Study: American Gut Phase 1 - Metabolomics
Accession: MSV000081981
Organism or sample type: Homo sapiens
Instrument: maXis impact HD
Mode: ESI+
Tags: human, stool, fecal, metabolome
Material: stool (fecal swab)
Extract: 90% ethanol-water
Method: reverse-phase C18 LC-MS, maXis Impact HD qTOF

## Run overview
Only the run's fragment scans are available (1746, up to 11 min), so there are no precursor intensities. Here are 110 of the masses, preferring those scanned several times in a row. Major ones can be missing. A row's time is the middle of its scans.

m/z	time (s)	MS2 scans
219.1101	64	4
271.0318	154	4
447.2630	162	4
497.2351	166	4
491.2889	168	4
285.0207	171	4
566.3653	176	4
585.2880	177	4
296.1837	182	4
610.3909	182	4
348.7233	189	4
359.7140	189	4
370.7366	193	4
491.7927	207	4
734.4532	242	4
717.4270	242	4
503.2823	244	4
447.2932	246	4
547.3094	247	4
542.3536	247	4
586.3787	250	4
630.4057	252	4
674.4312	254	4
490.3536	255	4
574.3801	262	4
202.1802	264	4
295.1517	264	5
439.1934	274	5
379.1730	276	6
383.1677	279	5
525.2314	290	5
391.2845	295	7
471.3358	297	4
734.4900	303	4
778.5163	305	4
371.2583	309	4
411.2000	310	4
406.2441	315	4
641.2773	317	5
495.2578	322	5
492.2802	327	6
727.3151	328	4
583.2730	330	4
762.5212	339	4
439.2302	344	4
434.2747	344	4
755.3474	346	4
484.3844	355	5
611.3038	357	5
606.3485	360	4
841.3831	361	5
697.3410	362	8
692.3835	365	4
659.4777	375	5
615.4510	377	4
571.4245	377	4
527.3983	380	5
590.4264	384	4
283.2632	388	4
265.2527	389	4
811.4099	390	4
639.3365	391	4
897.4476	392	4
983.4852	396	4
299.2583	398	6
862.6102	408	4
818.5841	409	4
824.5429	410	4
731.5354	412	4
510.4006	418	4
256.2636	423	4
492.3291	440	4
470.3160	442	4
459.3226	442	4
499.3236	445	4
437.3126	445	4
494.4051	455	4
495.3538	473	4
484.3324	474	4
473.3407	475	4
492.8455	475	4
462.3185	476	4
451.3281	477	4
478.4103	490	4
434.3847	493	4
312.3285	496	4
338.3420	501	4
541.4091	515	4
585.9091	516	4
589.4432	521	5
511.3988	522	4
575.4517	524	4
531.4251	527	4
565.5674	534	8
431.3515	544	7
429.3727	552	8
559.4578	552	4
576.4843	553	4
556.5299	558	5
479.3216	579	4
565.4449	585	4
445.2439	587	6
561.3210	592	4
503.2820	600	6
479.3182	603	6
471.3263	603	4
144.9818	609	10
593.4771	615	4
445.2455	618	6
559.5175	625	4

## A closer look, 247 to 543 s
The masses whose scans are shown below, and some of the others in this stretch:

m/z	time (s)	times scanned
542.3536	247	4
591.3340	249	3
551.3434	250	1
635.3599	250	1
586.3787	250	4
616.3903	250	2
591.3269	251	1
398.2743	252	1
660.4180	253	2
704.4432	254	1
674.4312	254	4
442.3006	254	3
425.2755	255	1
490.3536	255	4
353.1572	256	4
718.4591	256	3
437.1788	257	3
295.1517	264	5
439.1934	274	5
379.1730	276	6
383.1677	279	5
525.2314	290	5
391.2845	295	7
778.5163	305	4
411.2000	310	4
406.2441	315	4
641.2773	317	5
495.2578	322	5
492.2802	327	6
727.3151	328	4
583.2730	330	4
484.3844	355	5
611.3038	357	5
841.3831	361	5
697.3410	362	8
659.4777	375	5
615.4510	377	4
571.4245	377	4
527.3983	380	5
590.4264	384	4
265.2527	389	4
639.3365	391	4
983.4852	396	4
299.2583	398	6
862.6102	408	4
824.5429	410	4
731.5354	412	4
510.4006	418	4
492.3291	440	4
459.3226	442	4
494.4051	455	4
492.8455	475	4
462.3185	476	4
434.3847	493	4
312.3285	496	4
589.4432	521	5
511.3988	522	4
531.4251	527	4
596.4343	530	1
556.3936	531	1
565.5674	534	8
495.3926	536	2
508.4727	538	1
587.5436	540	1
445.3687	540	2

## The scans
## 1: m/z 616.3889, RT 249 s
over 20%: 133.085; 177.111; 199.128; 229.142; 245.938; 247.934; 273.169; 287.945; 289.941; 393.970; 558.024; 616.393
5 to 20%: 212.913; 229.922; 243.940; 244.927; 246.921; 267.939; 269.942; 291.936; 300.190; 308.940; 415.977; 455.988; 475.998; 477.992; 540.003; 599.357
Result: Ion formula probably C28H58NO13+. A better scan would help confirm this. Some main peaks are unassigned, so the spectrum may be mixed.

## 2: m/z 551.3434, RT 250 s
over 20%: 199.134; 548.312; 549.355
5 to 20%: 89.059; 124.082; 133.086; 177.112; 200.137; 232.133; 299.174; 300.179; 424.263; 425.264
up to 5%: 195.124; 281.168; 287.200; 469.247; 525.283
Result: Low-mass fragments fit 89.059 C4H9O2+.

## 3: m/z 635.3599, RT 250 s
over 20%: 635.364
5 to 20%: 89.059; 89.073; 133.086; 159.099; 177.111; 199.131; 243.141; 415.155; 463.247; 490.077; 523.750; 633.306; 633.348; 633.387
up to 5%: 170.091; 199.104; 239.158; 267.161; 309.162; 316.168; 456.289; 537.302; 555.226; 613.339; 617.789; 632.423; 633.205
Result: Ion formula probably C29H56NaO13+. This ion alone may not settle the call.

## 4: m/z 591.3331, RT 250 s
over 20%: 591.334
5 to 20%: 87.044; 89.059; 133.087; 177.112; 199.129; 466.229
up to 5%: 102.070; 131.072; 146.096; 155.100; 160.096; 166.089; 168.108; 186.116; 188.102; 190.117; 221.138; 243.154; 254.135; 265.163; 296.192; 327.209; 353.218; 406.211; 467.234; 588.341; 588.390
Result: Ion formula probably C27H52NaO12+. This ion alone may not settle the call.

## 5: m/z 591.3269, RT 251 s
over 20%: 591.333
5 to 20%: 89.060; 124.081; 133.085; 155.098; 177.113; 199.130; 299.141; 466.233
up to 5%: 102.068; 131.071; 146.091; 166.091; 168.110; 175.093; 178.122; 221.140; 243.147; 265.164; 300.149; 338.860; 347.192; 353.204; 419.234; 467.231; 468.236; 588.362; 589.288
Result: Low-mass fragments fit 131.071 C6H11O3+, 89.060 C4H9O2+. Commonly read as 89.060 (polyethylene glycol unit), though other structures fit.

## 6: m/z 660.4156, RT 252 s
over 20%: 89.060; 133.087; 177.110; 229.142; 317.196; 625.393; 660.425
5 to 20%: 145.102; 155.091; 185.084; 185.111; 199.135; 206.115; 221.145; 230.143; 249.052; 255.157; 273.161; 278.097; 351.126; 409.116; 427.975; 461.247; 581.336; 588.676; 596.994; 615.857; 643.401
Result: Low-mass fragments fit 145.102 C11H13+, 89.060 C4H9O2+. Commonly read as 89.060 (polyethylene glycol unit), though other structures fit.

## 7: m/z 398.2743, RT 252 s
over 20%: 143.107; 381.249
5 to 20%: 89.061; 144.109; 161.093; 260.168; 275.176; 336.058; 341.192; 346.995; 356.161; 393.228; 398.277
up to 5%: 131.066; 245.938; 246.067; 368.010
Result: Ion formula probably C18H40NO8+. A better scan would help confirm this. (p = 0.81).
Ranked candidates for C18H36O8 [M+NH4]+:
- 7% CC(=O)CCCCOCCOCCOCCOCCOCCOCCO
- 3% CCCCCC(=O)OCCOCCOCCOCCOCCOCCO
- 90% something else
Annotated peaks:
- 398.277 C18H40NO8+ precursor
- 381.249 C18H37O8+ loss of NH3
- 143.107 C8H15O2+

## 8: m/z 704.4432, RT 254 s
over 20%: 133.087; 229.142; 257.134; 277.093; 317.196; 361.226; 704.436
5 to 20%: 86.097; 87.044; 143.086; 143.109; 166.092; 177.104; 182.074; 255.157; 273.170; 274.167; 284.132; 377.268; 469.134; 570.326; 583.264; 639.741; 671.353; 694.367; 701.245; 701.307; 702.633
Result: Low-mass fragments fit 87.044 C4H7O2+.

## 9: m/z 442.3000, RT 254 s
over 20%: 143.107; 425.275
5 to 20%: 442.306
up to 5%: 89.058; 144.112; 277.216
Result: [M+NH4]+ of C20H40O9, probably CCCCCC(=O)OCCOCCOCCOCCOCCOCCOCCO. (p = 0.70). Likely class: Fatty Acyls.
Ranked candidates for C20H40O9 [M+NH4]+:
- 70% CCCCCC(=O)OCCOCCOCCOCCOCCOCCOCCO
- 30% something else
Annotated peaks:
- 425.275 C20H41O9+ loss of NH3
- 277.216 C18H29O2+
- 143.107 C8H15O2+

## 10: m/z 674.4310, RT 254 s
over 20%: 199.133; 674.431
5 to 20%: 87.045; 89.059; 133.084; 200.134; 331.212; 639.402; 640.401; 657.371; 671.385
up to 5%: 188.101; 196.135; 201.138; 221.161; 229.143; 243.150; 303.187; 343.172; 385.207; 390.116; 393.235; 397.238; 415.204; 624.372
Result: Ion formula probably C31H64NO14+. A better scan would help confirm this. (p = 0.79).
Annotated peaks:
- 674.431 C31H64NO14+ precursor
- 385.207 C16H33O10+
- 331.212 C17H31O6+
- 229.143 C12H21O4+
- 199.133 C11H19O3+
- 89.059 C4H9O2+

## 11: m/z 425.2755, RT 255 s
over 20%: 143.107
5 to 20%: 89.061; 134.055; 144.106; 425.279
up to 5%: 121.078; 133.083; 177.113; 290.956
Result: Appears at about the same time as scan 9, and together they fit one molecule, C20H40O9, as [M+NH4]+ there and [M+H]+ here. So this ion is probably C20H41O9+.
Annotated peaks:
- 143.107 C8H15O2+

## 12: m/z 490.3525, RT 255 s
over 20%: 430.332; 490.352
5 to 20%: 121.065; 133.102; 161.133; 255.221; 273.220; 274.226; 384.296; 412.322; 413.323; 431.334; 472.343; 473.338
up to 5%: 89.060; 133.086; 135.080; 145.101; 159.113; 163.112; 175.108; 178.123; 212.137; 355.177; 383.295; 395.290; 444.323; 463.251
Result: Ion C29H48NO5+, likely [M+H]+ of C29H47NO5; structure open. (p = 0.88).
Ranked candidates for C29H47NO5 [M+H]+:
- 15% CC(=O)OC1CC(CO)CNC12OC1CC3C4CCC5CC(O)CCC5(C)C4CCC3(C)C1C2C (in silico)
- 3% CC(=O)OC1CCC2(C)C(CCC3C2CCC2(C)C3CC3OC4(NCC(CO)CC4O)C(C)C32)C1 (in silico)
- 82% something else
Annotated peaks:
- 490.352 C29H48NO5+ precursor
- 472.343 C29H46NO4+ loss of H2O
- 430.332 C27H44NO3+ loss of C2H4O2
- 412.322 C27H42NO2+ loss of C2H6O3
- 383.295 C26H39O2+
- 273.220 C19H29O+
- 178.123 C11H16NO+
- 163.112 C11H15O+
- 145.101 C11H13+
- 135.080 C9H11O+
- 121.065 C8H9O+

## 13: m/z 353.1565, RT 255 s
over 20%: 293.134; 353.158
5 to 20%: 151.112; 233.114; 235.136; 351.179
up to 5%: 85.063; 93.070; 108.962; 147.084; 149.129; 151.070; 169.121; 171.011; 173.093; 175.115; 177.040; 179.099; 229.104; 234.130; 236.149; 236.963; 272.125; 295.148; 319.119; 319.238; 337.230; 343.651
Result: Ion formula probably C16H26NaO7+.

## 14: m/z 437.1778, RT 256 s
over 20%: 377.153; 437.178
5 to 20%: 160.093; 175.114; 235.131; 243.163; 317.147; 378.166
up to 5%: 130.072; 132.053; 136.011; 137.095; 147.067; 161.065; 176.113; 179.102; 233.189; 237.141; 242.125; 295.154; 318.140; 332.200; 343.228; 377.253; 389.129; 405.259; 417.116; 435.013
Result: Ion formula probably C20H30NaO9+. A better scan would help confirm this.

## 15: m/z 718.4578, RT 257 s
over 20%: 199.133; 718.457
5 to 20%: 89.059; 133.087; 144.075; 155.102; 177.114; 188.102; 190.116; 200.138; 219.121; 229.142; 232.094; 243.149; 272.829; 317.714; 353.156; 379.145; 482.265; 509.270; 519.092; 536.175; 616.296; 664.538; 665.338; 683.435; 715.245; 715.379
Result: Ion formula probably C33H68NO15+. A better scan would help confirm this. (p = 0.81).
Annotated peaks:
- 718.457 C33H68NO15+ precursor
- 229.142 C12H21O4+
- 219.121 C10H19O5+
- 199.133 C11H19O3+
- 89.059 C4H9O2+

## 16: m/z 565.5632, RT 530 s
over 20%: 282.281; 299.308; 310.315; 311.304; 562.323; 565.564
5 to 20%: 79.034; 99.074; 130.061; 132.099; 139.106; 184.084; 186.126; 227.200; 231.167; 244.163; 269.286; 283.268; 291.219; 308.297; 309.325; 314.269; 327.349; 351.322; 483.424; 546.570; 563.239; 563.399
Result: Ion formula probably C36H73N2O2+. A better scan would help confirm this.

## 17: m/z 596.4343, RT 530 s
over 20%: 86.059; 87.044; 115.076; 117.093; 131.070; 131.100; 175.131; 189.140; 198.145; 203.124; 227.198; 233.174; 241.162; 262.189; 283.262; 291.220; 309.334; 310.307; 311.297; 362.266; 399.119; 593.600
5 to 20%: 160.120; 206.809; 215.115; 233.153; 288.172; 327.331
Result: Low-mass fragments fit 87.044 C4H7O2+.

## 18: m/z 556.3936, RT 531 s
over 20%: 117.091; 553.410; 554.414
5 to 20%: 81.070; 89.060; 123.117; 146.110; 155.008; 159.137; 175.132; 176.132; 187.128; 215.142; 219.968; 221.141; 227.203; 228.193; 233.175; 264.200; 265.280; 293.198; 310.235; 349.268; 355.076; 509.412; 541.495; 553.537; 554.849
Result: Low-mass fragments fit 123.117 C9H15+, 117.091 C6H13O2+, 89.060 C4H9O2+, 81.070 C6H9+.

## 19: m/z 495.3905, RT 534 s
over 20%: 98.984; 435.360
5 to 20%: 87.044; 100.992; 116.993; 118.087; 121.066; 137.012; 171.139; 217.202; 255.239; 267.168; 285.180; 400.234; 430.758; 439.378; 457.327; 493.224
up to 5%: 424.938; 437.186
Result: Low-mass fragments fit 118.087 C5H12NO2+, 87.044 C4H7O2+.

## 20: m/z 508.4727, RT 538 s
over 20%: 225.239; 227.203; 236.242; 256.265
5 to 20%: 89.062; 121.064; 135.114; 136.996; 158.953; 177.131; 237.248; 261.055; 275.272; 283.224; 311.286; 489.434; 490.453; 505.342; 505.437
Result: Ion formula C32H62NO3+; adduct and structure open. A better scan would help confirm this.

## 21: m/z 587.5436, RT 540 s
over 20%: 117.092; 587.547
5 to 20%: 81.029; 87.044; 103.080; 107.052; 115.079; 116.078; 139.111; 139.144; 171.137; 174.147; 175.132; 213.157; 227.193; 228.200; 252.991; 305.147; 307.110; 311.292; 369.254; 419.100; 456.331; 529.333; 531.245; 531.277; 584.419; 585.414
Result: Low-mass fragments fit 87.044 C4H7O2+.

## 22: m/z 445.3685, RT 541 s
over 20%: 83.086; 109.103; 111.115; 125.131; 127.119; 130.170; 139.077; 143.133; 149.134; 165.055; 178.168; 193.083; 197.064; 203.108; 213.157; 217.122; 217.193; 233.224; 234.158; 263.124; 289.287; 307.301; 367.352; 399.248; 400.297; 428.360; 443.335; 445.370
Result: Ion formula probably C29H49O3+.

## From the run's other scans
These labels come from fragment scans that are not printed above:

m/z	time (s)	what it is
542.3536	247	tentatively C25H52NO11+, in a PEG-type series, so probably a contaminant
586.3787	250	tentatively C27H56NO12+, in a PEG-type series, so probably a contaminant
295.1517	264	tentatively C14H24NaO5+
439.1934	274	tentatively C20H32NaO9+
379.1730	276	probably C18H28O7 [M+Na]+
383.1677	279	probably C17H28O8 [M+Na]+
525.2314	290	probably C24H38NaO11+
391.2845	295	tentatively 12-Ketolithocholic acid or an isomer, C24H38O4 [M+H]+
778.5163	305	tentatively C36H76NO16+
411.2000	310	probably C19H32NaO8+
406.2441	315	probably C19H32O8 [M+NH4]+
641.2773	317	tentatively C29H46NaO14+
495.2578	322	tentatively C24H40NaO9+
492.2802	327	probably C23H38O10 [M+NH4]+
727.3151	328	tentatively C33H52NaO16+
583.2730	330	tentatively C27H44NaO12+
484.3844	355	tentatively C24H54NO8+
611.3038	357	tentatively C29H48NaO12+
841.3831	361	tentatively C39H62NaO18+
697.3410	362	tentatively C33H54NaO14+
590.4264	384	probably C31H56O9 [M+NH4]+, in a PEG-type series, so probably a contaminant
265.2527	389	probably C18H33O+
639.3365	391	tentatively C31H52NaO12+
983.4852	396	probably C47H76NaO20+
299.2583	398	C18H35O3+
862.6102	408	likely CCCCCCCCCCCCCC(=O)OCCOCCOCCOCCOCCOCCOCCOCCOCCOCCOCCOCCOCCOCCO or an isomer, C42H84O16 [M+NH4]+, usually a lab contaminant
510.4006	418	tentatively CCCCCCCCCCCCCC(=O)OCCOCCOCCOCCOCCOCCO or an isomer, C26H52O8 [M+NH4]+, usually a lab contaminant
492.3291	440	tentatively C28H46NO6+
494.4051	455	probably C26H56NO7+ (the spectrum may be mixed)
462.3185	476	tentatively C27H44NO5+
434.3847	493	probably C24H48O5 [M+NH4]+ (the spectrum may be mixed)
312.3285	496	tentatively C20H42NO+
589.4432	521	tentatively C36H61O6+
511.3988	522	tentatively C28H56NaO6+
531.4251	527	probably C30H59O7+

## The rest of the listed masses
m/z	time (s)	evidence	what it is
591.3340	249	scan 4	tentatively C27H52NaO12+, in a PEG-type series, so probably a contaminant
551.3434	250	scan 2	unassigned
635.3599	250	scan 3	tentatively C29H56NaO13+, in a PEG-type series, so probably a contaminant
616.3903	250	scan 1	tentatively C28H58NO13+ (the spectrum may be mixed)
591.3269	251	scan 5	unassigned
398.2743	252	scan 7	tentatively C18H40NO8+, in a PEG-type series, so probably a contaminant
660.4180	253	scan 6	unassigned
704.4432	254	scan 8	unassigned
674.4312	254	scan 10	tentatively C31H64NO14+, in a PEG-type series, so probably a contaminant
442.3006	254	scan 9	likely CCCCCC(=O)OCCOCCOCCOCCOCCOCCOCCO, C20H40O9 [M+NH4]+, usually a lab contaminant
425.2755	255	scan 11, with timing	probably [M+H]+ of the molecule that gives 442.3006 (likely CCCCCC(=O)OCCOCCOCCOCCOCCOCCOCCO), usually a lab contaminant
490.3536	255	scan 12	probably C29H47NO5 [M+H]+
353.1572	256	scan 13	tentatively C16H26NaO7+
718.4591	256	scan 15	tentatively C33H68NO15+, in a PEG-type series, so probably a contaminant
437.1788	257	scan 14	tentatively C20H30NaO9+
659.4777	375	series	probably an ethoxylated polymer, one of a series with steps of C2H4O
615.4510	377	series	probably an ethoxylated polymer, one of a series with steps of C2H4O
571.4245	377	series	probably an ethoxylated polymer, one of a series with steps of C2H4O
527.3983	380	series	probably an ethoxylated polymer, one of a series with steps of C2H4O
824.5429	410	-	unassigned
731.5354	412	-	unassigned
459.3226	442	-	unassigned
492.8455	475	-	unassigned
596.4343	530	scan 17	unassigned
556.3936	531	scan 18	unassigned
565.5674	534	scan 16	tentatively C36H73N2O2+
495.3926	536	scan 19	unassigned
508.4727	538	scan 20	probably C32H62NO3+
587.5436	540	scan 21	unassigned
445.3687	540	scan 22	tentatively C29H49O3+

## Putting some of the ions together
- At 254 s, 2 masses probably come from one molecule, likely CCCCCC(=O)OCCOCCOCCOCCOCCOCCOCCO (C20H40O9), usually a lab contaminant: 442.3006 [M+NH4]+ and 425.2755 [M+H]+.